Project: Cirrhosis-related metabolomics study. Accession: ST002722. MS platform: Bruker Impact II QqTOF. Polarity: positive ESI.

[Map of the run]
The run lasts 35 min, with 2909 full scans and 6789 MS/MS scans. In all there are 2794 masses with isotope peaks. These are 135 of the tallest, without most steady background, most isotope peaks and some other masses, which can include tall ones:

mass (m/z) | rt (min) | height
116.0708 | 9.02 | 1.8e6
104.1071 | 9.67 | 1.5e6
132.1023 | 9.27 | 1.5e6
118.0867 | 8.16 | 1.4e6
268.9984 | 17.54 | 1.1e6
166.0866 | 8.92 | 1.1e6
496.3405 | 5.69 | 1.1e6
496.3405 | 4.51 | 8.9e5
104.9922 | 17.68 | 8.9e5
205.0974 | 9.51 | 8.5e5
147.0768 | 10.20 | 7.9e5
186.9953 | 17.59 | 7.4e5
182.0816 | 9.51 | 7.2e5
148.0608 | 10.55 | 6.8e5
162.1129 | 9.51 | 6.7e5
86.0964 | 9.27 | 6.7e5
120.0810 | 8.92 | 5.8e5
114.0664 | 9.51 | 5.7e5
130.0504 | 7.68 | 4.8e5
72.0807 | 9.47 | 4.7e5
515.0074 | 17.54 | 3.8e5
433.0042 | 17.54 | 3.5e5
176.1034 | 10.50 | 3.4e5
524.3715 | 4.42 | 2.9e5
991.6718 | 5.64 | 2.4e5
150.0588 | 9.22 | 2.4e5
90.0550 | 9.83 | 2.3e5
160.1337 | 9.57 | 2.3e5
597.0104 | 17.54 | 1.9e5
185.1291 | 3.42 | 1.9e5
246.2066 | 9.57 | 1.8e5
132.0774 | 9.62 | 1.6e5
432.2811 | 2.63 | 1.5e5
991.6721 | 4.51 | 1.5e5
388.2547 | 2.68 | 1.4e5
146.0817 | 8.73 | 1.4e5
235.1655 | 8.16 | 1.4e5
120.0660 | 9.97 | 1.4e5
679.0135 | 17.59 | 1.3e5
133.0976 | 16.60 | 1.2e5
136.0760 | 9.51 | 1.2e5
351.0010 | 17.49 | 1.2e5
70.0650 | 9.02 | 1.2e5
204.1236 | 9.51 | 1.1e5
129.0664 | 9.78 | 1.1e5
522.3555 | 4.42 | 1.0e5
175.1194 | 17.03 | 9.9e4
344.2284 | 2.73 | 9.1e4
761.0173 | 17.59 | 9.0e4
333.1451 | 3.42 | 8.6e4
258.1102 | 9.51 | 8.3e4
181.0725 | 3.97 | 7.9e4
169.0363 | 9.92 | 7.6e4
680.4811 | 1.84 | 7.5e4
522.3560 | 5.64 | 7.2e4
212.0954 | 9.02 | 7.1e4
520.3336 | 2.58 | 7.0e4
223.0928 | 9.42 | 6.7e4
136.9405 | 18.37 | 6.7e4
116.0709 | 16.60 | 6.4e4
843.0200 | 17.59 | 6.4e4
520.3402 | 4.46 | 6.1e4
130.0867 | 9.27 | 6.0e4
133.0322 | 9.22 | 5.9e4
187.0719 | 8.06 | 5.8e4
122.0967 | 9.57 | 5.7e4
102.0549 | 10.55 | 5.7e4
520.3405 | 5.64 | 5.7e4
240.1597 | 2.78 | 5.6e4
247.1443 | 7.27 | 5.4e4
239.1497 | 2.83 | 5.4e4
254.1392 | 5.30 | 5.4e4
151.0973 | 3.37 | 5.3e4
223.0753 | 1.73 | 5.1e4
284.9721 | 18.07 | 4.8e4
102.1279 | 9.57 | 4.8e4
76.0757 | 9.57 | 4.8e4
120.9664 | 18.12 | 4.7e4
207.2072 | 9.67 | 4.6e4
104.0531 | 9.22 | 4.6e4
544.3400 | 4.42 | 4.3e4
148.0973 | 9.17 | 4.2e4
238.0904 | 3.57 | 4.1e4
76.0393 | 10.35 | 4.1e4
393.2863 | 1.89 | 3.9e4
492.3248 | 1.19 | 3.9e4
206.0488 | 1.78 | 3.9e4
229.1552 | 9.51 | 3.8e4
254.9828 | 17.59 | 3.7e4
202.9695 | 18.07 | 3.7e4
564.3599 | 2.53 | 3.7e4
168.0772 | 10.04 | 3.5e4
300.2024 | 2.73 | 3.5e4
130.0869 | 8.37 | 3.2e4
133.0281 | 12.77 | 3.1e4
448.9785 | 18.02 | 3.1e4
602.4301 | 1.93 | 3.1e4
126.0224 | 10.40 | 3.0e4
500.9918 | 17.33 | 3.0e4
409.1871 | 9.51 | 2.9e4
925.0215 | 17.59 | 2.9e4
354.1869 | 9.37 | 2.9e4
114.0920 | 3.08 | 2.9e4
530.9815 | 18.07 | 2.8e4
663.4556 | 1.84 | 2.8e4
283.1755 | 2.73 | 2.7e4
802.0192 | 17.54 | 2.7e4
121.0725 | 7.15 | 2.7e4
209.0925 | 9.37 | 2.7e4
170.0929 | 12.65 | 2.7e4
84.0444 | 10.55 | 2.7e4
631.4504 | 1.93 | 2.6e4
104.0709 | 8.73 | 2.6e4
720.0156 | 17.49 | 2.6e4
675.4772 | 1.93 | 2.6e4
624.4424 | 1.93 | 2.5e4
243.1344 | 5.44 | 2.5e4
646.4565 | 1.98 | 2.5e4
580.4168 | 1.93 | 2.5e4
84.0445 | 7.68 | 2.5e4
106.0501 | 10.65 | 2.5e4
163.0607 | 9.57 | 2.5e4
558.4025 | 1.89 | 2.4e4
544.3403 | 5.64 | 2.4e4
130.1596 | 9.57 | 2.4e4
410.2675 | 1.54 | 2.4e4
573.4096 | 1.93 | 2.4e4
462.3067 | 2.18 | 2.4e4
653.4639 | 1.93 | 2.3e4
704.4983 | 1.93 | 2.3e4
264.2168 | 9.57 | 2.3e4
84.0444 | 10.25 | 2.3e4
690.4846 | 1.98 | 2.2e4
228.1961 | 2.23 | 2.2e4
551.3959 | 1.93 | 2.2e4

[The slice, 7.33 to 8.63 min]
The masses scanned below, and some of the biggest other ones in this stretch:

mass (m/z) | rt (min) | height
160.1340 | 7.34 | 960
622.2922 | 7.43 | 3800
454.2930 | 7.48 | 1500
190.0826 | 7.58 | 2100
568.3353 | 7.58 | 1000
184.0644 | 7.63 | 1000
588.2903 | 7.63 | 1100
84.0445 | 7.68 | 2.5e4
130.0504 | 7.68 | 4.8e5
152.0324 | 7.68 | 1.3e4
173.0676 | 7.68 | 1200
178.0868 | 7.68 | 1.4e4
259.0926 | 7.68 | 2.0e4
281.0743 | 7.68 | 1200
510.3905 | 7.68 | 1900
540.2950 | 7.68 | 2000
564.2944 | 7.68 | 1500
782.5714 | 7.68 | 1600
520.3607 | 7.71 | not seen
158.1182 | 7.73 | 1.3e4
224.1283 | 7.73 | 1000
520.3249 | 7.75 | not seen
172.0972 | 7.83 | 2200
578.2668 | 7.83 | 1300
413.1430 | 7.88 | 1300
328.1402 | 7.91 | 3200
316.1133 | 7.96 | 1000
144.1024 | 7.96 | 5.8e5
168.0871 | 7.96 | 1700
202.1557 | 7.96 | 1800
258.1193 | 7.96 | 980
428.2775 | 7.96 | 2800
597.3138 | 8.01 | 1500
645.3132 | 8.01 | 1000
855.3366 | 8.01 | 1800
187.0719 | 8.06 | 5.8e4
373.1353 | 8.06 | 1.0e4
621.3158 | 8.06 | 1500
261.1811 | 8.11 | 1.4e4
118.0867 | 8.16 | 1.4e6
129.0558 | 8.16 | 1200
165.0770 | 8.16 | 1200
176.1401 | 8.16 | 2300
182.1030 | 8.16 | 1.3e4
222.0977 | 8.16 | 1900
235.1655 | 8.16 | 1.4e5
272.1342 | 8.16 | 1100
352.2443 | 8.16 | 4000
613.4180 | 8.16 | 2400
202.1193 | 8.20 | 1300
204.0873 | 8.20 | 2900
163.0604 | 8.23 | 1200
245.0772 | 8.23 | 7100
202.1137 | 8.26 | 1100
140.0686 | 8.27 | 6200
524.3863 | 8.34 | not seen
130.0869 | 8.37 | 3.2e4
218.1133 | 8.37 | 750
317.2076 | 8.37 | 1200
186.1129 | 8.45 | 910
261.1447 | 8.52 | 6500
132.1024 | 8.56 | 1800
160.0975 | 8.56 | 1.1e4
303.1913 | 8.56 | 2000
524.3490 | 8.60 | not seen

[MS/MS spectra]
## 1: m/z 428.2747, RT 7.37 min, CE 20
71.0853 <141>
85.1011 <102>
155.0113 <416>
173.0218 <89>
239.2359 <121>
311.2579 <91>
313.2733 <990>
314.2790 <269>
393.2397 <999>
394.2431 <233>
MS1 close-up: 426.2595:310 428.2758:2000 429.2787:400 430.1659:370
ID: Probably LPA 16:0, C19H39O7P, as [M+NH4]+.
Peak assignments:
  393.2397 C19H38O6P+ loss of H2O + NH3
  239.2359 C16H31O+
  85.1011 C6H13+
  71.0853 C5H11+

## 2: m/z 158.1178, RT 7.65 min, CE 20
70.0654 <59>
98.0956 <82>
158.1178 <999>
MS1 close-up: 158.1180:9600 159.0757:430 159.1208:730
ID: Ion formula C8H16NO2+; adduct and structure open. This scan alone may not settle the call.
Peak assignments:
  158.1178 precursor
  98.0956 C6H12N+ loss of C2H4O2
  70.0654 C4H8N+ loss of C4H8O2
Structure candidates for C8H15NO2 [M+H]+, most likely first:
  (1-methylpiperidin-4-yl) acetate, CC(=O)OC1CCN(C)CC1 8%
  (1-methylpiperidin-3-yl) acetate, CC(=O)OC1CCCN(C)C1 5%
  CC=C(C)CC(N)C(=O)OC (in silico) 4%
  something else 83%

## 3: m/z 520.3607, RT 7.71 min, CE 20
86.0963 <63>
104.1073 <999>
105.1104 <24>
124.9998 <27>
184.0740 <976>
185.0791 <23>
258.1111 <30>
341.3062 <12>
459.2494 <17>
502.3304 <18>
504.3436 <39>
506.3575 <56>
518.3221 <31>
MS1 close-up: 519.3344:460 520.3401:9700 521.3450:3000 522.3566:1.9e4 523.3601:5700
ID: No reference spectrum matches. Formula: undetermined. Fragments with one fitting formula: 104.1073 C5H14NO+, 86.0963 C5H12N+. Often a marker: 104.1073 (choline); isomers are possible.

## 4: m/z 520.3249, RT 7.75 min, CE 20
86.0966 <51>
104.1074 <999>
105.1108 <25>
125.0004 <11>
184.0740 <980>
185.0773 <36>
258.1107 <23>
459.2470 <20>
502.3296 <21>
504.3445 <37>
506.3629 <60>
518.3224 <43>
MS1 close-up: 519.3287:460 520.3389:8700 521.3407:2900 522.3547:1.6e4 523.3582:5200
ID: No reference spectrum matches. Ranked ion formulas (unconfirmed): C27H47NNaO7+, score 0.10. Fragments with one fitting formula: 104.1074 C5H14NO+, 86.0966 C5H12N+. Often a marker: 104.1074 (choline); isomers are possible.

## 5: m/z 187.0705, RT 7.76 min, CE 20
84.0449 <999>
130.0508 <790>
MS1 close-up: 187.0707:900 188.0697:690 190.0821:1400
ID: Ion formula C7H11N2O4+; adduct and structure open.
Peak assignments:
  130.0508 C5H8NO3+ loss of C2H3NO
  84.0449 C4H6NO+
Structure candidates for C7H10N2O4 [M+H]+, most likely first:
  NCC(=O)N1C(=O)CCC1C(=O)O (in silico) 14%
  Pyroglutamylglycine, O=C(O)CNC(=O)C1CCC(O)=N1 5%
  something else 81%

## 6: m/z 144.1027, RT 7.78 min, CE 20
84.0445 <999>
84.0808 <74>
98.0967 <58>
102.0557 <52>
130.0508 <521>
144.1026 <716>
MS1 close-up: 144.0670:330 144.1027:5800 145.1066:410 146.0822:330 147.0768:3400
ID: Ion formula C7H14NO2+; adduct and structure open.
Peak assignments:
  144.1026 precursor
  102.0557 C4H8NO2+ loss of C3H6
  98.0967 C6H12N+ loss of CH2O2
  84.0808 C5H10N+ loss of C2H4O2
  84.0445 C4H6NO+ loss of C3H8O

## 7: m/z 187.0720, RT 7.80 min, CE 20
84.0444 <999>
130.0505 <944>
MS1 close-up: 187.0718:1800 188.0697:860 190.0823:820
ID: Ion formula C7H11N2O4+; adduct and structure open. Likely class: Carboxylic acids and derivatives.
Peak assignments:
  130.0505 C5H8NO3+ loss of C2H3NO
  84.0444 C4H6NO+
Structure candidates for C7H10N2O4 [M+H]+, most likely first:
  NCC(=O)N1C(=O)CCC1C(=O)O (in silico) 14%
  Pyroglutamylglycine, O=C(O)CNC(=O)C1CCC(O)=N1 5%
  something else 81%

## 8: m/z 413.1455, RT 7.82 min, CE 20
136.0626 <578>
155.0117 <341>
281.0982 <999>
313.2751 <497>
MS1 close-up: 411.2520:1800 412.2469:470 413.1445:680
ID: [M+H]+ of C15H20N6O8; best candidate, uncertain: N6-Threonylcarbamoyladenosine, CC(O)C(NC(=O)Nc1ncnc2c1ncn2C1OC(CO)C(O)C1O)C(=O)O. Likely class: Purine nucleosides.
Structure candidates for C15H20N6O8 [M+H]+, most likely first:
  N6-Threonylcarbamoyladenosine, CC(O)C(NC(=O)Nc1ncnc2c1ncn2C1OC(CO)C(O)C1O)C(=O)O 55%
  something else 45%

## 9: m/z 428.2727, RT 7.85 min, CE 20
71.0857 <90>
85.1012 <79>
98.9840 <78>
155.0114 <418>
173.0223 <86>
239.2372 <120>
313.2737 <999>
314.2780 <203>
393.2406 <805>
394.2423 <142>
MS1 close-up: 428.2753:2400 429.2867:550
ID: Tentative composition C19H43NO7P+. Another ion of the same compound would help confirm this.

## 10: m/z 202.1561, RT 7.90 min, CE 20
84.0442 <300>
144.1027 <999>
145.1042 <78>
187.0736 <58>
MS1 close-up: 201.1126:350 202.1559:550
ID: Ion formula C9H20N3O2+; adduct and structure open.
Peak assignments:
  144.1027 C7H14NO2+ loss of C2H6N2
  84.0442 C4H6NO+

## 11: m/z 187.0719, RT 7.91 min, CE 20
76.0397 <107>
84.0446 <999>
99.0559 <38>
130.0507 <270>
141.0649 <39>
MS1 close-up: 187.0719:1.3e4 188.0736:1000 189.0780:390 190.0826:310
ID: Ion formula C7H11N2O4+; adduct and structure open. Likely class: Carboxylic acids and derivatives.
Peak assignments:
  130.0507 C5H8NO3+ loss of C2H3NO
  84.0446 C4H6NO+
  76.0397 C2H6NO2+

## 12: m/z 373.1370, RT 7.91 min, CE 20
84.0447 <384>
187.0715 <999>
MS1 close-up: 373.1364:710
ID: Ion formula C14H21N4O8+; adduct and structure open. Another ion of the same compound would help confirm this.
Peak assignments:
  187.0715 C7H11N2O4+
  84.0447 C4H6NO+

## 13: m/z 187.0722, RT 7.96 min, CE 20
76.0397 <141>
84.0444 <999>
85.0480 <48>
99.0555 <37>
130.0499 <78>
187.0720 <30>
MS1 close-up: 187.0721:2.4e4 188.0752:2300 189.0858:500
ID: Ion formula C7H11N2O4+; adduct and structure open. Likely class: Carboxylic acids and derivatives.
Peak assignments:
  187.0720 precursor
  130.0499 C5H8NO3+ loss of C2H3NO
  84.0444 C4H6NO+
  76.0397 C2H6NO2+
Structure candidates for C7H10N2O4 [M+H]+, most likely first:
  NCC(=O)N1C(=O)CCC1C(=O)O (in silico) 14%
  Pyroglutamylglycine, O=C(O)CNC(=O)C1CCC(O)=N1 5%
  something else 81%

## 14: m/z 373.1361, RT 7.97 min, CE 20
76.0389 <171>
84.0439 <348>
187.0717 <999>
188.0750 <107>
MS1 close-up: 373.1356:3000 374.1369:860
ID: Ion formula C14H21N4O8+; adduct and structure open. Likely class: Carboxylic acids and derivatives. Another ion of the same compound would help confirm this.
Peak assignments:
  187.0717 C7H11N2O4+
  84.0439 C4H6NO+
  76.0389 C2H6NO2+

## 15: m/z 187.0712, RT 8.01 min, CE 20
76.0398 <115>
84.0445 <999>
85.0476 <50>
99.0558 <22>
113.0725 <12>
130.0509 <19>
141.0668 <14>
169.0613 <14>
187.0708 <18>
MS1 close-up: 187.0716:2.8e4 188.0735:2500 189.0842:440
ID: Ion formula C7H11N2O4+; adduct and structure open. Likely class: Carboxylic acids and derivatives.
Peak assignments:
  187.0708 precursor
  84.0445 C4H6NO+
  76.0398 C2H6NO2+

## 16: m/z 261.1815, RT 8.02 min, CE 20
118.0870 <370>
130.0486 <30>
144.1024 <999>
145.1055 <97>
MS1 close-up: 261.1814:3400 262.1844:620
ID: Ion formula C12H25N2O4+; adduct and structure open.
Peak assignments:
  144.1024 C7H14NO2+
  118.0870 C5H12NO2+

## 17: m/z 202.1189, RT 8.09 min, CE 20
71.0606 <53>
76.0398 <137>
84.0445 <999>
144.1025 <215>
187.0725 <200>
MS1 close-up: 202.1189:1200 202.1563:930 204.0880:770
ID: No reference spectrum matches. Ranked ion formulas (unconfirmed): C8H16N3O3+, score 0.38. Fragments with one fitting formula: 76.0398 C2H6NO2+, 71.0606 C3H7N2+.

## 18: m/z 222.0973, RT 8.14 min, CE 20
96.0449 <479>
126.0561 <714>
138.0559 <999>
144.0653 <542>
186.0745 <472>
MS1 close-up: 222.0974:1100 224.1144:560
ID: Ion C8H16NO6+, likely [M+H]+ of C8H15NO6; structure open.
Peak assignments:
  186.0745 C8H12NO4+ loss of 2 H2O
  144.0653 C6H10NO3+ loss of C2H6O3
  138.0559 C7H8NO2+
  126.0561 C6H8NO2+
  96.0449 C5H6NO+

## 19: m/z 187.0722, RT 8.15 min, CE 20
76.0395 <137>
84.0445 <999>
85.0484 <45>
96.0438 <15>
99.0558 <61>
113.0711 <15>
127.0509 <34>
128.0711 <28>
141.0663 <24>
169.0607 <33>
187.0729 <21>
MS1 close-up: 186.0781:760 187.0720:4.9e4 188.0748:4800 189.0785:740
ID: Ion formula C7H11N2O4+; adduct and structure open. Likely class: Carboxylic acids and derivatives.
Peak assignments:
  187.0729 precursor
  99.0558 C4H7N2O+ loss of C3H4O3
  84.0445 C4H6NO+
  76.0395 C2H6NO2+

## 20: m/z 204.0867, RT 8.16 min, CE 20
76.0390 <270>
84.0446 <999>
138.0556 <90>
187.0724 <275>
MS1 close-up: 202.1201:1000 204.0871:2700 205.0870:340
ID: Tentative composition C8H14NO5+. Another ion of the same compound would help confirm this.
Peak assignments:
  138.0556 C7H8NO2+
  84.0446 C4H6NO+
  76.0390 C2H6NO2+

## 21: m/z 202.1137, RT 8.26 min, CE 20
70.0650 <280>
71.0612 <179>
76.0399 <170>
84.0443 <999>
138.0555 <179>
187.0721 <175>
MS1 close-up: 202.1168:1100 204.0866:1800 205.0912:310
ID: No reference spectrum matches. Formula: undetermined. Fragments with one fitting formula: 71.0612 C3H7N2+.

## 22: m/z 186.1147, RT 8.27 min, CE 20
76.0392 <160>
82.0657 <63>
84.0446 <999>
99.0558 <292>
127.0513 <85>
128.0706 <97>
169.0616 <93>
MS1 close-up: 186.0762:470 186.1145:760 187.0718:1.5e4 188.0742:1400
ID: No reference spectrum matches. Ranked ion formulas (unconfirmed): C9H16NO3+, score 0.12.

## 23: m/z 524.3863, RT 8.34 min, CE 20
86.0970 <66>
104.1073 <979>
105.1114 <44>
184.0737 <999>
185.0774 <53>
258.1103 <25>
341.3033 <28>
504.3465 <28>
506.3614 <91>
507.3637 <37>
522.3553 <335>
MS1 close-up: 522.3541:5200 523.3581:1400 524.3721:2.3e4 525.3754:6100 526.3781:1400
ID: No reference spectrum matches. Formula: undetermined. Fragments with one fitting formula: 104.1073 C5H14NO+, 86.0970 C5H12N+. Often a marker: 104.1073 (choline); isomers are possible.

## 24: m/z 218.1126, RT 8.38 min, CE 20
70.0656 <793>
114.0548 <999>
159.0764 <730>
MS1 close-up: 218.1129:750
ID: Acetylcitrulline, CC(=O)NC(CCCNC(N)=O)C(=O)O; C8H15N3O4, [M+H]+. No standard was run. Likely class: Carboxylic acids and derivatives.
Peak assignments:
  159.0764 C6H11N2O3+ loss of C2H5NO
  114.0548 C5H8NO2+
  70.0656 C4H8N+
Structure candidates for C8H15N3O4 [M+H]+, most likely first:
  Acetylcitrulline, CC(=O)NC(CCCNC(N)=O)C(=O)O 94%
  something else 6%

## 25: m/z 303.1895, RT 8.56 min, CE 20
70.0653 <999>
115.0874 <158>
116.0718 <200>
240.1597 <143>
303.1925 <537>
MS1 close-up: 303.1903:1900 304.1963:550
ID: [M+H]+ of C14H26N2O5; best candidate, uncertain: 9-[[(1S)-4-amino-1-carboxybutyl]amino]-9-oxononanoic acid, NCCCC(NC(=O)CCCCCCCC(=O)O)C(=O)O. Likely class: Carboxylic acids and derivatives.
Peak assignments:
  303.1925 precursor
  240.1597 C13H22NO3+ loss of CH5NO2
  116.0718 C5H10NO2+
  115.0874 C5H11N2O+
  70.0653 C4H8N+
Structure candidates for C14H26N2O5 [M+H]+, most likely first:
  9-[[(1S)-4-amino-1-carboxybutyl]amino]-9-oxononanoic acid, NCCCC(NC(=O)CCCCCCCC(=O)O)C(=O)O 53%
  something else 47%

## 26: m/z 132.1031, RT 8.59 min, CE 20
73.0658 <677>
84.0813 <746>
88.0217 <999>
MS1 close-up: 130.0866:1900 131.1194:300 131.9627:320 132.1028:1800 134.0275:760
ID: Ion C6H14NO2+, likely [M+H]+ of C6H13NO2; structure open.
Peak assignments:
  84.0813 C5H10N+ loss of CH4O2
  73.0658 C4H9O+ loss of C2H5NO
Structure candidates for C6H13NO2 [M+H]+, most likely first:
  CC(C)(CO)[N+]1([O-])CC1 (in silico) 6%
  beta-Homovaline, CC(C)C(N)CC(=O)O 5%
  something else 89%

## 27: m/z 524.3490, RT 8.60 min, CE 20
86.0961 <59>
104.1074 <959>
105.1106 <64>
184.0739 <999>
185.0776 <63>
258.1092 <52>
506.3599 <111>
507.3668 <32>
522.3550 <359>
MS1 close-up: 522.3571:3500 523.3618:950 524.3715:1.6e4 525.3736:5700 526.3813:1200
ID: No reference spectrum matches. Formula: undetermined. Fragments with one fitting formula: 104.1074 C5H14NO+, 86.0961 C5H12N+. Often a marker: 104.1074 (choline); isomers are possible.

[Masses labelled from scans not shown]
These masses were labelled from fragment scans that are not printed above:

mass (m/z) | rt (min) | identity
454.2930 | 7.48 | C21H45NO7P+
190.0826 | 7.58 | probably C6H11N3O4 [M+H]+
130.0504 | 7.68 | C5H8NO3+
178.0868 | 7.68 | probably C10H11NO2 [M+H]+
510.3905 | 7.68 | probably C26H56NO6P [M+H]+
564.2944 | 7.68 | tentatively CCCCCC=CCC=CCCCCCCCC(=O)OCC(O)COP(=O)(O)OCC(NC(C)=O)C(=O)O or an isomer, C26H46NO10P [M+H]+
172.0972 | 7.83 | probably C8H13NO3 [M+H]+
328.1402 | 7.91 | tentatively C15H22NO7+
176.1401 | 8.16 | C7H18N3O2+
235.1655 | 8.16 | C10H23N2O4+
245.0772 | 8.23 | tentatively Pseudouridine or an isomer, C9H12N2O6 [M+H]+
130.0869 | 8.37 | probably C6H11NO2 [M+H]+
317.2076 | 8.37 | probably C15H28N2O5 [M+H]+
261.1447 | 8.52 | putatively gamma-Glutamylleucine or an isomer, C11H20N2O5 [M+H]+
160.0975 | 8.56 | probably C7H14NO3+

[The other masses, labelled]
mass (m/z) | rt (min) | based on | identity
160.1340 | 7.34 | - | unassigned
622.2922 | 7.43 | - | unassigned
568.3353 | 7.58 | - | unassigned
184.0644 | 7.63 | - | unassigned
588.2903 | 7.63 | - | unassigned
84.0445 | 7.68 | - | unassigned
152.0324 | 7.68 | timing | probably [M+Na]+ of the molecule that gives 130.0504 (C5H7NO3)
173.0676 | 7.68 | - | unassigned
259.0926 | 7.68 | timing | probably [2M+H]+ of the molecule that gives 130.0504 (C5H7NO3)
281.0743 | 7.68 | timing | probably [2M+Na]+ of the molecule that gives 130.0504 (C5H7NO3)
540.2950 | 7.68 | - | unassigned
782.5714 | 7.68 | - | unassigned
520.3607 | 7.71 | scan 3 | unassigned
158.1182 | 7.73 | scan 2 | probably C8H16NO2+
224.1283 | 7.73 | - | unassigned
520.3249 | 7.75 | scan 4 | unassigned
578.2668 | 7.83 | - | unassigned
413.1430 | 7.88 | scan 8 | tentatively N6-Threonylcarbamoyladenosine, C15H20N6O8 [M+H]+
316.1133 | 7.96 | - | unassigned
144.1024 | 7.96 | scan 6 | C7H14NO2+
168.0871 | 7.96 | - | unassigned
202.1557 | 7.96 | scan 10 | C9H20N3O2+
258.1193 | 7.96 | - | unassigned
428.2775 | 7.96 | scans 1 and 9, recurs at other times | likely LPA 16:0, C19H39O7P [M+NH4]+ (perhaps background, or a peak's tail)
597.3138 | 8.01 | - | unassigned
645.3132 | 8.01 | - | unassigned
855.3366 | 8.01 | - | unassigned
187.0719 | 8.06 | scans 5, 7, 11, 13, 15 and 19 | C7H11N2O4+
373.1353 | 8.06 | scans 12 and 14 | probably C14H21N4O8+
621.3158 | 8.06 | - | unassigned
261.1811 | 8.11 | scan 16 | C12H25N2O4+
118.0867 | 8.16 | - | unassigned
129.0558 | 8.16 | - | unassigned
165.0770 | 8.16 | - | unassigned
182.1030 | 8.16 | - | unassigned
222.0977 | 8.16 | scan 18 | probably C8H15NO6 [M+H]+
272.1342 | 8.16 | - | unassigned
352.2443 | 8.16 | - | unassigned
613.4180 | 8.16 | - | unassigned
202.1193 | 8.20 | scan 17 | unassigned
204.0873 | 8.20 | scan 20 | tentatively C8H14NO5+
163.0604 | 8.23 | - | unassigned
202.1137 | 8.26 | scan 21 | unassigned
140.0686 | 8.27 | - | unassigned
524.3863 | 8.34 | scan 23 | unassigned
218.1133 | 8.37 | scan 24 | Acetylcitrulline, C8H15N3O4 [M+H]+
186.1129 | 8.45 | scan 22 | unassigned
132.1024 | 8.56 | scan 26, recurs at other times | probably C6H13NO2 [M+H]+ (perhaps background, or a peak's tail)
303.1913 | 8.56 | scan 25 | tentatively 9-[[(1S)-4-amino-1-carboxybutyl]amino]-9-oxononanoic acid, C14H26N2O5 [M+H]+
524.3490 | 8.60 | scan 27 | unassigned

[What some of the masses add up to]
- At 7.68 min, 4 masses probably come from one molecule, C5H7NO3: 130.0504 [M+H]+, 152.0324 [M+Na]+, 259.0926 [2M+H]+ and 281.0743 [2M+Na]+.